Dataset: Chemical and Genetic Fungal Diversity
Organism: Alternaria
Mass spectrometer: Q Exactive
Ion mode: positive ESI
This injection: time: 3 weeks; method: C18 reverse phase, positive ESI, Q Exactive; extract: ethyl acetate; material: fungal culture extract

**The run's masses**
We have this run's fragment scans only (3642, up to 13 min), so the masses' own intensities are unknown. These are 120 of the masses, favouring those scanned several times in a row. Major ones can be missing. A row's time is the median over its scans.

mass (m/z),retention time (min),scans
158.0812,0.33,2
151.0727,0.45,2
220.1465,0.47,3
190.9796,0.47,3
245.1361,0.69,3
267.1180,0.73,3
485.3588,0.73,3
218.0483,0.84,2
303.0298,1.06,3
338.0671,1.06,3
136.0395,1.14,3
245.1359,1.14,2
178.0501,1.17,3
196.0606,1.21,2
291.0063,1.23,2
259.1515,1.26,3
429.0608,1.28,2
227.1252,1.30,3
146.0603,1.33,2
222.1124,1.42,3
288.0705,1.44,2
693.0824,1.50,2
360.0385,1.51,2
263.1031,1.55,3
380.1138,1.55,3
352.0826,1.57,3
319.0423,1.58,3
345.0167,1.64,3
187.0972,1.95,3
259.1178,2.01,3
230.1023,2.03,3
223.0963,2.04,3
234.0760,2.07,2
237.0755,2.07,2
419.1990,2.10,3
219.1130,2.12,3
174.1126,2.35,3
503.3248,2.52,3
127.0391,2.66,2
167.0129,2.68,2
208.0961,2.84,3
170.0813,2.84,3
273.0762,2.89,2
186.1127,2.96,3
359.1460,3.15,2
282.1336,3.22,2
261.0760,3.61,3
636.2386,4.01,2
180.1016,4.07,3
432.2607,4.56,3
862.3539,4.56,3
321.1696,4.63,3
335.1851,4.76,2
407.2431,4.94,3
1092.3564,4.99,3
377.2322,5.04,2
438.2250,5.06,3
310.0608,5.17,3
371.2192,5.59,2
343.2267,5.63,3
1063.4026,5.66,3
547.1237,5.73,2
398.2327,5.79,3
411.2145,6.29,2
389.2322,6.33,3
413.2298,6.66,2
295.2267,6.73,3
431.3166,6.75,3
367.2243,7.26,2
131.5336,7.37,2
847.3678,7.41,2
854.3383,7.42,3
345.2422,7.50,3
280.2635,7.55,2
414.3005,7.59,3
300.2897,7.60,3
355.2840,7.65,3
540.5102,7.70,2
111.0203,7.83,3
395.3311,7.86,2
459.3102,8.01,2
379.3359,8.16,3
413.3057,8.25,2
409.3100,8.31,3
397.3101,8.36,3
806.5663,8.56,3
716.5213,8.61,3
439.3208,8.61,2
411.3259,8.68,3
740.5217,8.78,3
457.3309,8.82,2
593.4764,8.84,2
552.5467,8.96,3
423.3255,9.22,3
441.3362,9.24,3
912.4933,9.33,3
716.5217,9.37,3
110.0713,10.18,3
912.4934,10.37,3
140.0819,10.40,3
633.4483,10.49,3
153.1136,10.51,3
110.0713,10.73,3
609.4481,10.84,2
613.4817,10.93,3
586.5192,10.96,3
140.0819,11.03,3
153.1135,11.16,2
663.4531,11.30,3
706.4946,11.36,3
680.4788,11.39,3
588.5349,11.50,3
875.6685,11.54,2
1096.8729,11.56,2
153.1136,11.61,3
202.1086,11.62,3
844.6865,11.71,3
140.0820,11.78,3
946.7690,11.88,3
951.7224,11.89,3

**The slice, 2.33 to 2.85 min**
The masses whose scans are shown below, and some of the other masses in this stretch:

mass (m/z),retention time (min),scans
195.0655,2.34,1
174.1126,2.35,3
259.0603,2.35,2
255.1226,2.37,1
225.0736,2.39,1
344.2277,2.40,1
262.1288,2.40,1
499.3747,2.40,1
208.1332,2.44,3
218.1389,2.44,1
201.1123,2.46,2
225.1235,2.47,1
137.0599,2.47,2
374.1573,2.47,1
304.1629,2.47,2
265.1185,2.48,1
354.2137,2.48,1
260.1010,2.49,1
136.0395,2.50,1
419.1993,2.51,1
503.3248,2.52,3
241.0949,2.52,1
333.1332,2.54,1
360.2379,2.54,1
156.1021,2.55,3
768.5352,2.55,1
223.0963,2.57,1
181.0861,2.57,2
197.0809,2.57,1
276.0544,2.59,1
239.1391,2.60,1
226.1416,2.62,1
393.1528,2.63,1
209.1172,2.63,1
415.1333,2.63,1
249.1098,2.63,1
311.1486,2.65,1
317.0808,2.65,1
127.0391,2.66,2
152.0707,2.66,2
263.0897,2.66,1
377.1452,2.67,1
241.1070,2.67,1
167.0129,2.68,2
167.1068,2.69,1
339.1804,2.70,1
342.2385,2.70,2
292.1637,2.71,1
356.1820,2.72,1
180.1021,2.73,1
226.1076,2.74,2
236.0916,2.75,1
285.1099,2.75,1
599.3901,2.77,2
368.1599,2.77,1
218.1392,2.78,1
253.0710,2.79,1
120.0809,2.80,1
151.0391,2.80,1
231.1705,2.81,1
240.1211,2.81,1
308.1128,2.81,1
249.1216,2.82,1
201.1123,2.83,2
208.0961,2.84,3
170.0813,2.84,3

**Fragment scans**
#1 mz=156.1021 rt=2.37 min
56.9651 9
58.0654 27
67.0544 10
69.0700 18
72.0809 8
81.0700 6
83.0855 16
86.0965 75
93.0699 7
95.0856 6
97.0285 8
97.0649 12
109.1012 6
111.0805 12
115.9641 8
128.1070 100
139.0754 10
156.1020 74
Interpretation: Formula C8H13NO2, ion [M+H]+. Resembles Bemegride (CCC1(C)CC(=O)NC(=O)C1) but not peak for peak; possibly an isomer.
Assigned peaks:
67.0544 C5H7+ (C3H7NO2 lost)
69.0700 C5H9+ (C3H5NO2 lost)
72.0809 C4H10N+ (C4H4O2 lost)
83.0855 C6H11+ (C2H3NO2 lost)
86.0965 C5H12N+ (C3H2O2 lost)
93.0699 C7H9+ (CH5NO2 lost)
97.0649 C6H9O+ (C2H5NO lost)
111.0805 C7H11O+ (CH3NO lost)
128.1070 C7H14NO+ (CO lost)
139.0754 C8H11O2+ (NH3 lost)
156.1020 C8H14NO2+ precursor

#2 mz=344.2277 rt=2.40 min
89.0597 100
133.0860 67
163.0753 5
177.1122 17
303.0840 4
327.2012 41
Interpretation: [M+NH4]+ of C14H30O8: heptaethylene glycol, OCCOCCOCCOCCOCCOCCOCCO. Likely class: Organooxygen compounds.
Assigned peaks:
89.0597 C4H9O2+ (piece *CCOCCO)
133.0860 C6H13O3+ (piece *CCOCCOCCO)
163.0753 C10H11O2+
177.1122 C8H17O4+ (piece *CCOCCOCCOCCO)
327.2012 C14H31O8+ (NH3 lost)
Possible structures for C14H30O8 [M+NH4]+ (probability):
heptaethylene glycol, OCCOCCOCCOCCOCCOCCOCCO 0.96
none of these 0.04

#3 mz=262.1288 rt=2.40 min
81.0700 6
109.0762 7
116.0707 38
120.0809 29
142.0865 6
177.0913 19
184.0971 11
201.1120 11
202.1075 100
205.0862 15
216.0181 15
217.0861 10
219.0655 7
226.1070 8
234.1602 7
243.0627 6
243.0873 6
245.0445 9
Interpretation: C11H20NO6+; most likely C11H19NO6 as [M+H]+. No structure assigned.
Assigned peaks:
81.0700 C6H9+
116.0707 C5H10NO2+
120.0809 C8H10N+
142.0865 C7H12NO2+
184.0971 C9H14NO3+ (C2H6O3 lost)
201.1120 C10H17O4+ (CH3NO2 lost)
202.1075 C9H16NO4+ (C2H4O2 lost)
226.1070 C11H16NO4+ (2 H2O lost)
Possible structures for C11H19NO6 [M+H]+ (probability):
CC(=O)OCC(C)(C)C(O)C(=O)NCCC(=O)O (in silico) 0.13
CC(=O)OC(=O)CCNC(=O)C(O)C(C)(C)CO 0.06
none of these 0.81

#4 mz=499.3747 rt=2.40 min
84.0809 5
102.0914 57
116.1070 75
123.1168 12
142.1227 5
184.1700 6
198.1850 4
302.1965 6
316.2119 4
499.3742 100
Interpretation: C27H51N2O6+; most likely C27H50N2O6 as [M+H]+. No structure assigned.
Assigned peaks:
84.0809 C5H10N+
102.0914 C5H12NO+
116.1070 C6H14NO+
123.1168 C9H15+
142.1227 C8H16NO+
184.1700 C11H22NO+
198.1850 C12H24NO+
302.1965 C15H28NO5+
316.2119 C16H30NO5+
499.3742 C27H51N2O6+ precursor

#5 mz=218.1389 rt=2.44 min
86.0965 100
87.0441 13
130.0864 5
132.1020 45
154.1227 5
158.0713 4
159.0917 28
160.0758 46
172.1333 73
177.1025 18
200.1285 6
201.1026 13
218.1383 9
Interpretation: Composition C10H20NO4+; not identified further. Likely class: Carboxylic acids and derivatives.
Assigned peaks:
86.0965 C5H12N+
87.0441 C4H7O2+
130.0864 C6H12NO2+ (C4H8O2 lost)
132.1020 C6H14NO2+ (C4H6O2 lost)
154.1227 C9H16NO+ (CH2O2 + H2O lost)
172.1333 C9H18NO2+ (CH2O2 lost)
200.1285 C10H18NO3+ (H2O lost)
218.1383 C10H20NO4+ precursor

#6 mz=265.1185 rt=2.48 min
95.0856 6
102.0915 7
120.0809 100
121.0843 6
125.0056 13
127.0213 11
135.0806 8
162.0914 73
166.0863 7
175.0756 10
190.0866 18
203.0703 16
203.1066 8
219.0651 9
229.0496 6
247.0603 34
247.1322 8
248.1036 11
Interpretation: C13H17N2O4+; most likely C13H16N2O4 as [M+H]+. No structure assigned.
Assigned peaks:
95.0856 C7H11+
102.0915 C5H12NO+
120.0809 C8H10N+
135.0806 C9H11O+
162.0914 C10H12NO+
166.0863 C9H12NO2+ (C4H5NO2 lost)
175.0756 C11H11O2+ (C2H6N2O2 lost)
190.0866 C11H12NO2+ (C2H5NO2 lost)
203.0703 C12H11O3+ (CH6N2O lost)
219.0651 C12H11O4+ (CH6N2 lost)
Possible structures for C13H16N2O4 [M+H]+ (probability):
2-[[(2S)-2-acetamido-3-phenylpropanoyl]amino]acetic acid, CC(=O)NC(Cc1ccccc1)C(=O)NCC(=O)O 0.19
2-[(2-acetamidoacetyl)amino]-3-phenylpropanoic acid, CC(=O)NCC(=O)NC(Cc1ccccc1)C(=O)O 0.06
none of these 0.75

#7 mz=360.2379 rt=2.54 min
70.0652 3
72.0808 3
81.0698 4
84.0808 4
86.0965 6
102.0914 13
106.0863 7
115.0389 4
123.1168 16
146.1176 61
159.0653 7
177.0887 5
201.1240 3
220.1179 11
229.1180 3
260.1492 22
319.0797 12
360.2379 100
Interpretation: C18H34NO6+; most likely C18H33NO6 as [M+H]+. No structure assigned.
Assigned peaks:
70.0652 C4H8N+
72.0808 C4H10N+
81.0698 C6H9+
84.0808 C5H10N+
86.0965 C5H12N+
102.0914 C5H12NO+
106.0863 C4H12NO2+
115.0389 C5H7O3+
123.1168 C9H15+
146.1176 C7H16NO2+
159.0653 C7H11O4+
220.1179 C9H18NO5+
260.1492 C12H22NO5+
360.2379 C18H34NO6+ precursor
Possible structures for C18H33NO6 [M+H]+ (probability):
COC(=O)CCC(=O)OCCOCCN1C(C)(C)CC(O)CC1(C)C (in silico) 0.13
COC(=O)CCC(=O)OC1CC(C)(C)N(OCC(C)(C)O)C(C)(C)C1 0.07
none of these 0.80

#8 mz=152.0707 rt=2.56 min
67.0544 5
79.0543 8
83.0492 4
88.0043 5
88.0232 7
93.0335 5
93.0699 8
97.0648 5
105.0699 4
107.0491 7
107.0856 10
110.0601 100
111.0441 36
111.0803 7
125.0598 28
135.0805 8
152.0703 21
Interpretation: Composition C8H10NO2+; not identified further.
Assigned peaks:
67.0544 C5H7+ (C3H3NO2 lost)
79.0543 C6H7+ (C2H3NO2 lost)
83.0492 C5H7O+ (C3H3NO lost)
93.0335 C6H5O+ (C2H5NO lost)
93.0699 C7H9+ (CHNO2 lost)
97.0648 C6H9O+ (C2HNO lost)
107.0491 C7H7O+ (CH3NO lost)
110.0601 C6H8NO+ (C2H2O lost)
111.0441 C6H7O2+ (C2H3N lost)
125.0598 C7H9O2+ (HCN lost)
152.0703 C8H10NO2+ precursor

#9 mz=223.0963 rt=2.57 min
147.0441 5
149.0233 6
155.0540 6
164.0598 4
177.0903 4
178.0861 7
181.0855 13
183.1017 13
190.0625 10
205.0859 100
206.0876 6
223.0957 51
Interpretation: C12H15O4+; most likely C12H14O4 as [M+H]+. No structure assigned.
Assigned peaks:
147.0441 C9H7O2+ (C3H8O2 lost)
149.0233 C8H5O3+ (C4H10O lost)
177.0903 C11H13O2+ (CH2O2 lost)
181.0855 C10H13O3+ (C2H2O lost)
205.0859 C12H13O3+ (H2O lost)
223.0957 C12H15O4+ precursor

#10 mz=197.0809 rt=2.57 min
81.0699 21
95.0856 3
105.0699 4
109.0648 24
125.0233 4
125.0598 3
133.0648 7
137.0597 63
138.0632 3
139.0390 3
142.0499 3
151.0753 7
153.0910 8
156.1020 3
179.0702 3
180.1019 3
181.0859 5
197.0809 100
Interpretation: Level 3: related to the [M+H]+ ion of Terrein, CCCC1CC(=O)C(=O)C1=O, with +C2H2O (+42.0106 Da). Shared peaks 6, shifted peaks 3. Ion C10H13O4+, neutral C10H12O4. Treat the relationship as a lead only.
Assigned peaks:
81.0699 C6H9+
109.0648 C7H9O+ (C3H4O3 lost)
133.0648 C9H9O+ (CH2O2 + H2O lost)
137.0597 C8H9O2+ (C2H4O2 lost)
151.0753 C9H11O2+ (CH2O2 lost)
179.0702 C10H11O3+ (H2O lost)
197.0809 C10H13O4+ precursor

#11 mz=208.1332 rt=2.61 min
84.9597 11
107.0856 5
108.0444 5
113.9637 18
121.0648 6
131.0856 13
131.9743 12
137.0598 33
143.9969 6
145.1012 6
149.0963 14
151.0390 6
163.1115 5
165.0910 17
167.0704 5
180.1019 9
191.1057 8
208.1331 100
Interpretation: Composition C12H18NO2+; not identified further.
Assigned peaks:
107.0856 C8H11+
108.0444 C6H6NO+
121.0648 C8H9O+ (C4H9NO lost)
131.0856 C10H11+ (C2H7NO2 lost)
137.0598 C8H9O2+ (C4H9N lost)
145.1012 C11H13+ (CH5NO2 lost)
149.0963 C10H13O+ (C2H5NO lost)
163.1115 C11H15O+ (CH3NO lost)
165.0910 C10H13O2+ (C2H5N lost)
180.1019 C10H14NO2+ (C2H4 lost)
208.1331 C12H18NO2+ precursor

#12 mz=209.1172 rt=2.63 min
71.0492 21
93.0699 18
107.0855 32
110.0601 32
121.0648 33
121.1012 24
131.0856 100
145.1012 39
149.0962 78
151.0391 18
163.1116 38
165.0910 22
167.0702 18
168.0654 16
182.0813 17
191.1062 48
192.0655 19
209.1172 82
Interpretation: Composition C12H17O3+; not identified further.
Assigned peaks:
71.0492 C4H7O+
93.0699 C7H9+
107.0855 C8H11+
121.0648 C8H9O+ (C4H8O2 lost)
121.1012 C9H13+ (C3H4O3 lost)
131.0856 C10H11+ (C2H6O3 lost)
145.1012 C11H13+ (CH2O2 + H2O lost)
149.0962 C10H13O+ (C2H4O2 lost)
151.0391 C8H7O3+ (C4H10 lost)
163.1116 C11H15O+ (CH2O2 lost)
165.0910 C10H13O2+ (C2H4O lost)
167.0702 C9H11O3+ (C3H6 lost)
191.1062 C12H15O2+ (H2O lost)
209.1172 C12H17O3+ precursor

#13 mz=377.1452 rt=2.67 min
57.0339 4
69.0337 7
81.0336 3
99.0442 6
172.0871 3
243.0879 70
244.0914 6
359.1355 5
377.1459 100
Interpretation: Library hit: Riboflavin; C17H20N4O6; [M+H]+; Cc1cc2nc3c(=O)[nH]c(=O)nc-3n(CC(O)C(O)C(O)CO)c2cc1C.
Assigned peaks:
57.0339 C3H5O+
69.0337 C4H5O+
81.0336 C5H5O+
99.0442 C5H7O2+
172.0871 C10H10N3+
243.0879 C12H11N4O2+ (piece *n1c2nc(=O)[nH]c(=O)c-2nc2cc(C)c(C)cc21)
359.1355 C17H19N4O5+ (H2O lost)
377.1459 C17H21N4O6+ precursor

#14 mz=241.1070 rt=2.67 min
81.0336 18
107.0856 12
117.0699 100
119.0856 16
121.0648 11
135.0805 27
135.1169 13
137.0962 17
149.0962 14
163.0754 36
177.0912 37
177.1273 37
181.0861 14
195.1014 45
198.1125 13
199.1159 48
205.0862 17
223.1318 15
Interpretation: C12H17O5+; most likely C12H16O5 as [M+H]+. No structure assigned.
Assigned peaks:
81.0336 C5H5O+
107.0856 C8H11+
117.0699 C9H9+
119.0856 C9H11+
121.0648 C8H9O+
135.0805 C9H11O+
135.1169 C10H15+
137.0962 C9H13O+
149.0962 C10H13O+ (C2H4O4 lost)
163.0754 C10H11O2+ (C2H6O3 lost)
177.0912 C11H13O2+ (CH2O2 + H2O lost)
181.0861 C10H13O3+ (C2H4O2 lost)
195.1014 C11H15O3+ (CH2O2 lost)
205.0862 C12H13O3+ (2 H2O lost)
Possible structures for C12H16O5 [M+H]+ (probability):
2-carboxyethyl-5-furanpentanoic acid, O=C(O)CCCCc1ccc(CCC(=O)O)o1 0.18
3-methyl-5-carboxypropyl-2-furanpropanoic acid, Cc1cc(CCCC(=O)O)oc1CCC(=O)O 0.04
none of these 0.78

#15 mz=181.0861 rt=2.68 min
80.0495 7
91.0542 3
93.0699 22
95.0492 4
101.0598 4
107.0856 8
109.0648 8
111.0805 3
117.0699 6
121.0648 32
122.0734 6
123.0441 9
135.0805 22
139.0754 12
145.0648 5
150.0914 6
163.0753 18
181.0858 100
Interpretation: Composition C10H13O3+; not identified further.
Assigned peaks:
91.0542 C7H7+ (C3H6O3 lost)
93.0699 C7H9+ (C3H4O3 lost)
95.0492 C6H7O+ (C4H6O2 lost)
101.0598 C5H9O2+ (C5H4O lost)
107.0856 C8H11+ (C2H2O3 lost)
109.0648 C7H9O+ (C3H4O2 lost)
111.0805 C7H11O+ (C3H2O2 lost)
117.0699 C9H9+ (CH2O2 + H2O lost)
121.0648 C8H9O+ (C2H4O2 lost)
122.0734 C8H10O+•
123.0441 C7H7O2+ (C3H6O lost)
135.0805 C9H11O+ (CH2O2 lost)
139.0754 C8H11O2+ (C2H2O lost)
145.0648 C10H9O+ (2 H2O lost)
163.0753 C10H11O2+ (H2O lost)
181.0858 C10H13O3+ precursor

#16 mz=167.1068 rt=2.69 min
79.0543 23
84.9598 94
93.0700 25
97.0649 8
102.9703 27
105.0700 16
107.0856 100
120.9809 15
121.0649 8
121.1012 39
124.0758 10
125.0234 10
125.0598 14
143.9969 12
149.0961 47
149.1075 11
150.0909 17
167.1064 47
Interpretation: Composition C10H15O2+; not identified further.
Assigned peaks:
79.0543 C6H7+ (C4H8O2 lost)
93.0700 C7H9+ (C3H6O2 lost)
97.0649 C6H9O+ (C4H6O lost)
105.0700 C8H9+ (C2H6O2 lost)
107.0856 C8H11+ (C2H4O2 lost)
121.0649 C8H9O+ (C2H6O lost)
121.1012 C9H13+ (CH2O2 lost)
125.0598 C7H9O2+ (C3H6 lost)
149.0961 C10H13O+ (H2O lost)
167.1064 C10H15O2+ precursor

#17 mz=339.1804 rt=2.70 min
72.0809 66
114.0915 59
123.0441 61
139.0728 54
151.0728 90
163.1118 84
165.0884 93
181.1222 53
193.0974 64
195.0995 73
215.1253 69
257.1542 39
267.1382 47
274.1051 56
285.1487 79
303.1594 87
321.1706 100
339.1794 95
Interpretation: Composition C18H27O6+; not identified further. This ion alone may not settle the call.
Assigned peaks:
123.0441 C7H7O2+
163.1118 C11H15O+
181.1222 C11H17O2+
257.1542 C17H21O2+
267.1382 C18H19O2+
285.1487 C18H21O3+ (3 H2O lost)
303.1594 C18H23O4+ (2 H2O lost)
321.1706 C18H25O5+ (H2O lost)
339.1794 C18H27O6+ precursor

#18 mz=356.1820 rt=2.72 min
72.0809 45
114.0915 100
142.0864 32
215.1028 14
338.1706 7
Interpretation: Composition C16H26N3O6+; not identified further.
Assigned peaks:
72.0809 C4H10N+
114.0915 C6H12NO+
142.0864 C7H12NO2+
215.1028 C9H15N2O4+
338.1706 C16H24N3O5+ (H2O lost)

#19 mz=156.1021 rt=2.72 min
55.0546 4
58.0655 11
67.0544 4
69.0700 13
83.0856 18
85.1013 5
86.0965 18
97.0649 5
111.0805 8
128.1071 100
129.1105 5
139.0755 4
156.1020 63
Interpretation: C8H14NO2+; most likely C8H13NO2 as [M+H]+. No structure assigned.
Assigned peaks:
55.0546 C4H7+
58.0655 C3H8N+ (C5H6O2 lost)
67.0544 C5H7+ (C3H7NO2 lost)
69.0700 C5H9+ (C3H5NO2 lost)
83.0856 C6H11+ (C2H3NO2 lost)
85.1013 C6H13+ (C2HNO2 lost)
86.0965 C5H12N+ (C3H2O2 lost)
97.0649 C6H9O+ (C2H5NO lost)
111.0805 C7H11O+ (CH3NO lost)
128.1071 C7H14NO+ (CO lost)
139.0755 C8H11O2+ (NH3 lost)
156.1020 C8H14NO2+ precursor
Possible structures for C8H13NO2 [M+H]+ (probability):
Bemegride, CCC1(C)CC(=O)NC(=O)C1 0.09
3-hydroxy-2-(2-methylpropyl)-1,2-dihydropyrrol-5-one, CC(C)CC1NC(=O)C=C1O 0.09
3-butan-2-ylpyrrolidine-2,5-dione, CCC(C)C1CC(=O)NC1=O 0.09
none of these 0.73

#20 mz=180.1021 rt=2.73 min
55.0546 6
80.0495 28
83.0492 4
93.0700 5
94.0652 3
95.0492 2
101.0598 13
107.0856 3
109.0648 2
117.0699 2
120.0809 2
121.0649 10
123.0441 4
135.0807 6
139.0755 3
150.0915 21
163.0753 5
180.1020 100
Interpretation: Composition C10H14NO2+; not identified further.
Assigned peaks:
55.0546 C4H7+
80.0495 C5H6N+
83.0492 C5H7O+ (C5H7NO lost)
93.0700 C7H9+ (C3H5NO2 lost)
94.0652 C6H8N+ (C4H6O2 lost)
95.0492 C6H7O+ (C4H7NO lost)
101.0598 C5H9O2+ (C5H5N lost)
107.0856 C8H11+ (C2H3NO2 lost)
109.0648 C7H9O+ (C3H5NO lost)
117.0699 C9H9+ (CH5NO2 lost)
120.0809 C8H10N+ (C2H4O2 lost)
121.0649 C8H9O+ (C2H5NO lost)
123.0441 C7H7O2+ (C3H7N lost)
135.0807 C9H11O+ (CH3NO lost)
139.0755 C8H11O2+ (C2H3N lost)
150.0915 C9H12NO+ (CH2O lost)
163.0753 C10H11O2+ (NH3 lost)
180.1020 C10H14NO2+ precursor

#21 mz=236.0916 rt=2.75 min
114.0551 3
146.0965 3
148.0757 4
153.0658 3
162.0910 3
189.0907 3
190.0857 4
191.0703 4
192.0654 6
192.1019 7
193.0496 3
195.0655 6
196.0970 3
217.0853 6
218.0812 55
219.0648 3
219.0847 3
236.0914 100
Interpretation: Composition C12H14NO4+; not identified further.
Assigned peaks:
114.0551 C5H8NO2+
146.0965 C10H12N+ (C2H2O4 lost)
148.0757 C9H10NO+ (C3H4O3 lost)
162.0910 C10H12NO+ (C2H2O3 lost)
190.0857 C11H12NO2+ (CH2O2 lost)
191.0703 C11H11O3+ (CH3NO lost)
192.0654 C10H10NO3+ (C2H4O lost)
192.1019 C11H14NO2+ (CO2 lost)
193.0496 C10H9O4+ (C2H5N lost)
195.0655 C10H11O4+ (C2H3N lost)
218.0812 C12H12NO3+ (H2O lost)
219.0648 C12H11O4+ (NH3 lost)
236.0914 C12H14NO4+ precursor

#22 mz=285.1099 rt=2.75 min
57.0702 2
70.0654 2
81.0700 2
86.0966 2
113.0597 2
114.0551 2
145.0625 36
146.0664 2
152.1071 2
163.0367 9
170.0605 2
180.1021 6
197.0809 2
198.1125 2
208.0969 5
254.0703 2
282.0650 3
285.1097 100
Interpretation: C15H18NaO4+; most likely C15H18O4 as [M+Na]+. No structure assigned.
Assigned peaks:
57.0702 C4H9+
81.0700 C6H9+
113.0597 C6H9O2+
145.0625 C8H10NaO+
163.0367 C7H8NaO3+
197.0809 C10H13O4+ (C5H5Na lost)
285.1097 C15H18NaO4+ precursor
Possible structures for C15H18O4 [M+Na]+ (probability):
Helenalin, C=C1C(=O)OC2CC(C)C3C=CC(=O)C3(C)C(O)C12 0.08
CC(OC(=O)C1=CC2OC2CC1)C1=CC2OC2CC1 0.05
none of these 0.87

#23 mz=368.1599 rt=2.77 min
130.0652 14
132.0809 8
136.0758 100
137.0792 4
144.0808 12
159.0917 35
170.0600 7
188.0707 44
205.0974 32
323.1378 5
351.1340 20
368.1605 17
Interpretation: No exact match. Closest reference: H-phe-trp-oh, NC(Cc1ccccc1)C(=O)NC(Cc1c[nH]c2ccccc12)C(=O)O ([M+H]+ 352.1656), shifted by +15.9949 (+O). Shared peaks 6, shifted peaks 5. Formula C20H21N3O4, [M+H]+. The formula is firmer than the structure.
Assigned peaks:
130.0652 C9H8N+
132.0809 C9H10N+
136.0758 C8H10NO+
144.0808 C10H10N+
159.0917 C10H11N2+
188.0707 C11H10NO2+
205.0974 C11H13N2O2+
368.1605 C20H22N3O4+ precursor

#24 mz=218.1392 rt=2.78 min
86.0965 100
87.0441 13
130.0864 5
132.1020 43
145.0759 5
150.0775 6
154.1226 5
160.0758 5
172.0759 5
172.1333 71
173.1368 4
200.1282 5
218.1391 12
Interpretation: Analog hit: 3-hydroxybutyroyl 2-aminopentanoic acid | CCCC(NC(=O)CC(C)O)C(=O)O | [M+H]+ | delta +14.0157 | +CH2. 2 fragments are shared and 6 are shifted. Ion C10H20NO4+, neutral C10H19NO4. Probably one more CH2 (methylated form or homolog); the site is not known. The formula is firmer than the structure.
Assigned peaks:
86.0965 C5H12N+
87.0441 C4H7O2+
130.0864 C6H12NO2+ (C4H8O2 lost)
132.1020 C6H14NO2+ (C4H6O2 lost)
154.1226 C9H16NO+ (CH2O2 + H2O lost)
172.1333 C9H18NO2+ (CH2O2 lost)
200.1282 C10H18NO3+ (H2O lost)
218.1391 C10H20NO4+ precursor

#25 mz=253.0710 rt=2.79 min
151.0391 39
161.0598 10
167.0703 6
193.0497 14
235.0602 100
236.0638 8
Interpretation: C12H13O6+; most likely C12H12O6 as [M+H]+. No structure assigned.
Assigned peaks:
151.0391 C8H7O3+
161.0598 C10H9O2+ (C2H4O4 lost)
167.0703 C9H11O3+ (C3H2O3 lost)
193.0497 C10H9O4+ (C2H4O2 lost)
235.0602 C12H11O5+ (H2O lost)
Possible structures for C12H12O6 [M+H]+ (probability):
Cc1cc(O)cc2c1C(=O)CC(O)(CC(=O)O)O2 (in silico) 0.10
5-(2,4-dihydroxy-6-methylphenyl)-3,5-dioxopentanoic acid, Cc1cc(O)cc(O)c1C(=O)CC(=O)CC(=O)O 0.06
CC1(O)CC(=O)c2c(CC(=O)O)cc(O)cc2O1 (in silico) 0.06
none of these 0.78

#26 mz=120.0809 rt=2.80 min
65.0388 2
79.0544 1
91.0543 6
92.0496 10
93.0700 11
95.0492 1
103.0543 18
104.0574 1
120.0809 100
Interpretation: Composition C8H10N+; not identified further. May be an in-source fragment.
Assigned peaks:
65.0388 C5H5+ (C3H5N lost)
79.0544 C6H7+ (C2H3N lost)
91.0543 C7H7+ (CH3N lost)
92.0496 C6H6N+ (C2H4 lost)
93.0700 C7H9+ (HCN lost)
103.0543 C8H7+ (NH3 lost)
120.0809 C8H10N+ precursor

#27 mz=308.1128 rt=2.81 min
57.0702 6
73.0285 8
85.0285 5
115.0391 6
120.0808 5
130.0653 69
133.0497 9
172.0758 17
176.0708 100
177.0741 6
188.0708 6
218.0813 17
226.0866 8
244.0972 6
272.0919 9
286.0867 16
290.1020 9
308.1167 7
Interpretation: C15H18NO6+; most likely C15H17NO6 as [M+H]+. No structure assigned.
Assigned peaks:
57.0702 C4H9+
73.0285 C3H5O2+
85.0285 C4H5O2+
115.0391 C5H7O3+
120.0808 C8H10N+
130.0653 C9H8N+
133.0497 C5H9O4+
172.0758 C11H10NO+
176.0708 C10H10NO2+
188.0708 C11H10NO2+
218.0813 C12H12NO3+ (C3H6O3 lost)
226.0866 C14H12NO2+
244.0972 C14H14NO3+ (CH2O2 + H2O lost)
272.0919 C15H14NO4+ (2 H2O lost)
290.1020 C15H16NO5+ (H2O lost)

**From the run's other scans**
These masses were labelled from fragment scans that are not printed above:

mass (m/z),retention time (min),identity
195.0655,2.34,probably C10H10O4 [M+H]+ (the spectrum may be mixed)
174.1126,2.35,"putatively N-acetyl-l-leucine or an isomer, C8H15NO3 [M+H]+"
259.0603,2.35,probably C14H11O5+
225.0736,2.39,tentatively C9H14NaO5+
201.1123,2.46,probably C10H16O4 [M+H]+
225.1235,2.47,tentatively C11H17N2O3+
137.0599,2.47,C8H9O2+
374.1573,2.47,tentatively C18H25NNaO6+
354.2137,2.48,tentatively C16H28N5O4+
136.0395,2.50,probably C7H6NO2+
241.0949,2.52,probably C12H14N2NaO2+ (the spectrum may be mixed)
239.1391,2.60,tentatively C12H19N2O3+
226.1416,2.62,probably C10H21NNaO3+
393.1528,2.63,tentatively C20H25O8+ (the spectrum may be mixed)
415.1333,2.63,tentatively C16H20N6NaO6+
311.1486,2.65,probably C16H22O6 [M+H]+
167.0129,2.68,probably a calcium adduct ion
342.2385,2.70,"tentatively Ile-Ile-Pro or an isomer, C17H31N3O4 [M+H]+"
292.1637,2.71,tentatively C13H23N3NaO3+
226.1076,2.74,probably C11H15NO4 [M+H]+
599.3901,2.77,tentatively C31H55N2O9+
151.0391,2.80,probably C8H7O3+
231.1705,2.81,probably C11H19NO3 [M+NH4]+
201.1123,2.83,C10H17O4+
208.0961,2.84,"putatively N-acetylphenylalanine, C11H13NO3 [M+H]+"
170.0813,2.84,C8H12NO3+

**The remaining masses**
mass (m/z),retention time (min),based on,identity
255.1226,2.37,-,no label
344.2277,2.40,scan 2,"heptaethylene glycol, C14H30O8 [M+NH4]+, usually a lab contaminant"
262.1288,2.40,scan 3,probably C11H19NO6 [M+H]+
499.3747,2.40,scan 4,probably C27H50N2O6 [M+H]+
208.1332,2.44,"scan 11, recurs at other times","C12H18NO2+ (perhaps background, or a peak's tail)"
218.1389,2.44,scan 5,C10H20NO4+
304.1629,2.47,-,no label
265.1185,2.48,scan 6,probably C13H16N2O4 [M+H]+
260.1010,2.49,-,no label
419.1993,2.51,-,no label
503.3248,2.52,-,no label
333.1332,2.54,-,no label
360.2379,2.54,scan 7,probably C18H33NO6 [M+H]+
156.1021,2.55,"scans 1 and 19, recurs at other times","tentatively Bemegride or an isomer, C8H13NO2 [M+H]+ (perhaps background, or a peak's tail)"
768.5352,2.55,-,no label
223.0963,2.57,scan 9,probably C12H14O4 [M+H]+
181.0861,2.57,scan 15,C10H13O3+
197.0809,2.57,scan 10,probably C10H12O4 [M+H]+
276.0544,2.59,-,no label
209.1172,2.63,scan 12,C12H17O3+
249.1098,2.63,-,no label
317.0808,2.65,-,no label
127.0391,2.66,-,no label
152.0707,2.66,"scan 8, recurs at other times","C8H10NO2+ (perhaps background, or a peak's tail)"
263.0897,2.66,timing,probably [M+Na]+ of the molecule that gives 241.1070 (C12H16O5)
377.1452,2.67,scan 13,"putatively Riboflavin, C17H20N4O6 [M+H]+"
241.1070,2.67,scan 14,probably C12H16O5 [M+H]+
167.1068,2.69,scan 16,C10H15O2+
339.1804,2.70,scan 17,probably C18H27O6+
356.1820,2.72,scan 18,C16H26N3O6+
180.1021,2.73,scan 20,C10H14NO2+
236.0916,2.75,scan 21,C12H14NO4+
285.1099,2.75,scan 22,probably C15H18O4 [M+Na]+
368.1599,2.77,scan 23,probably C20H21N3O4 [M+H]+
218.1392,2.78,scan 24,probably C10H19NO4 [M+H]+
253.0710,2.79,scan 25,probably C12H12O6 [M+H]+
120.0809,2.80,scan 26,C8H10N+
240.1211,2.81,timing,probably [M+Na]+ of the molecule that gives 218.1392 (C10H19NO4)
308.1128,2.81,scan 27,probably C15H17NO6 [M+H]+
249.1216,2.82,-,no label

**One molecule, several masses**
- At 2.67 min, 2 masses probably come from one molecule, C12H16O5: 241.1070 [M+H]+ and 263.0897 [M+Na]+.
- At 2.78 min, 2 masses probably come from one molecule, C10H19NO4: 218.1392 [M+H]+ and 240.1211 [M+Na]+.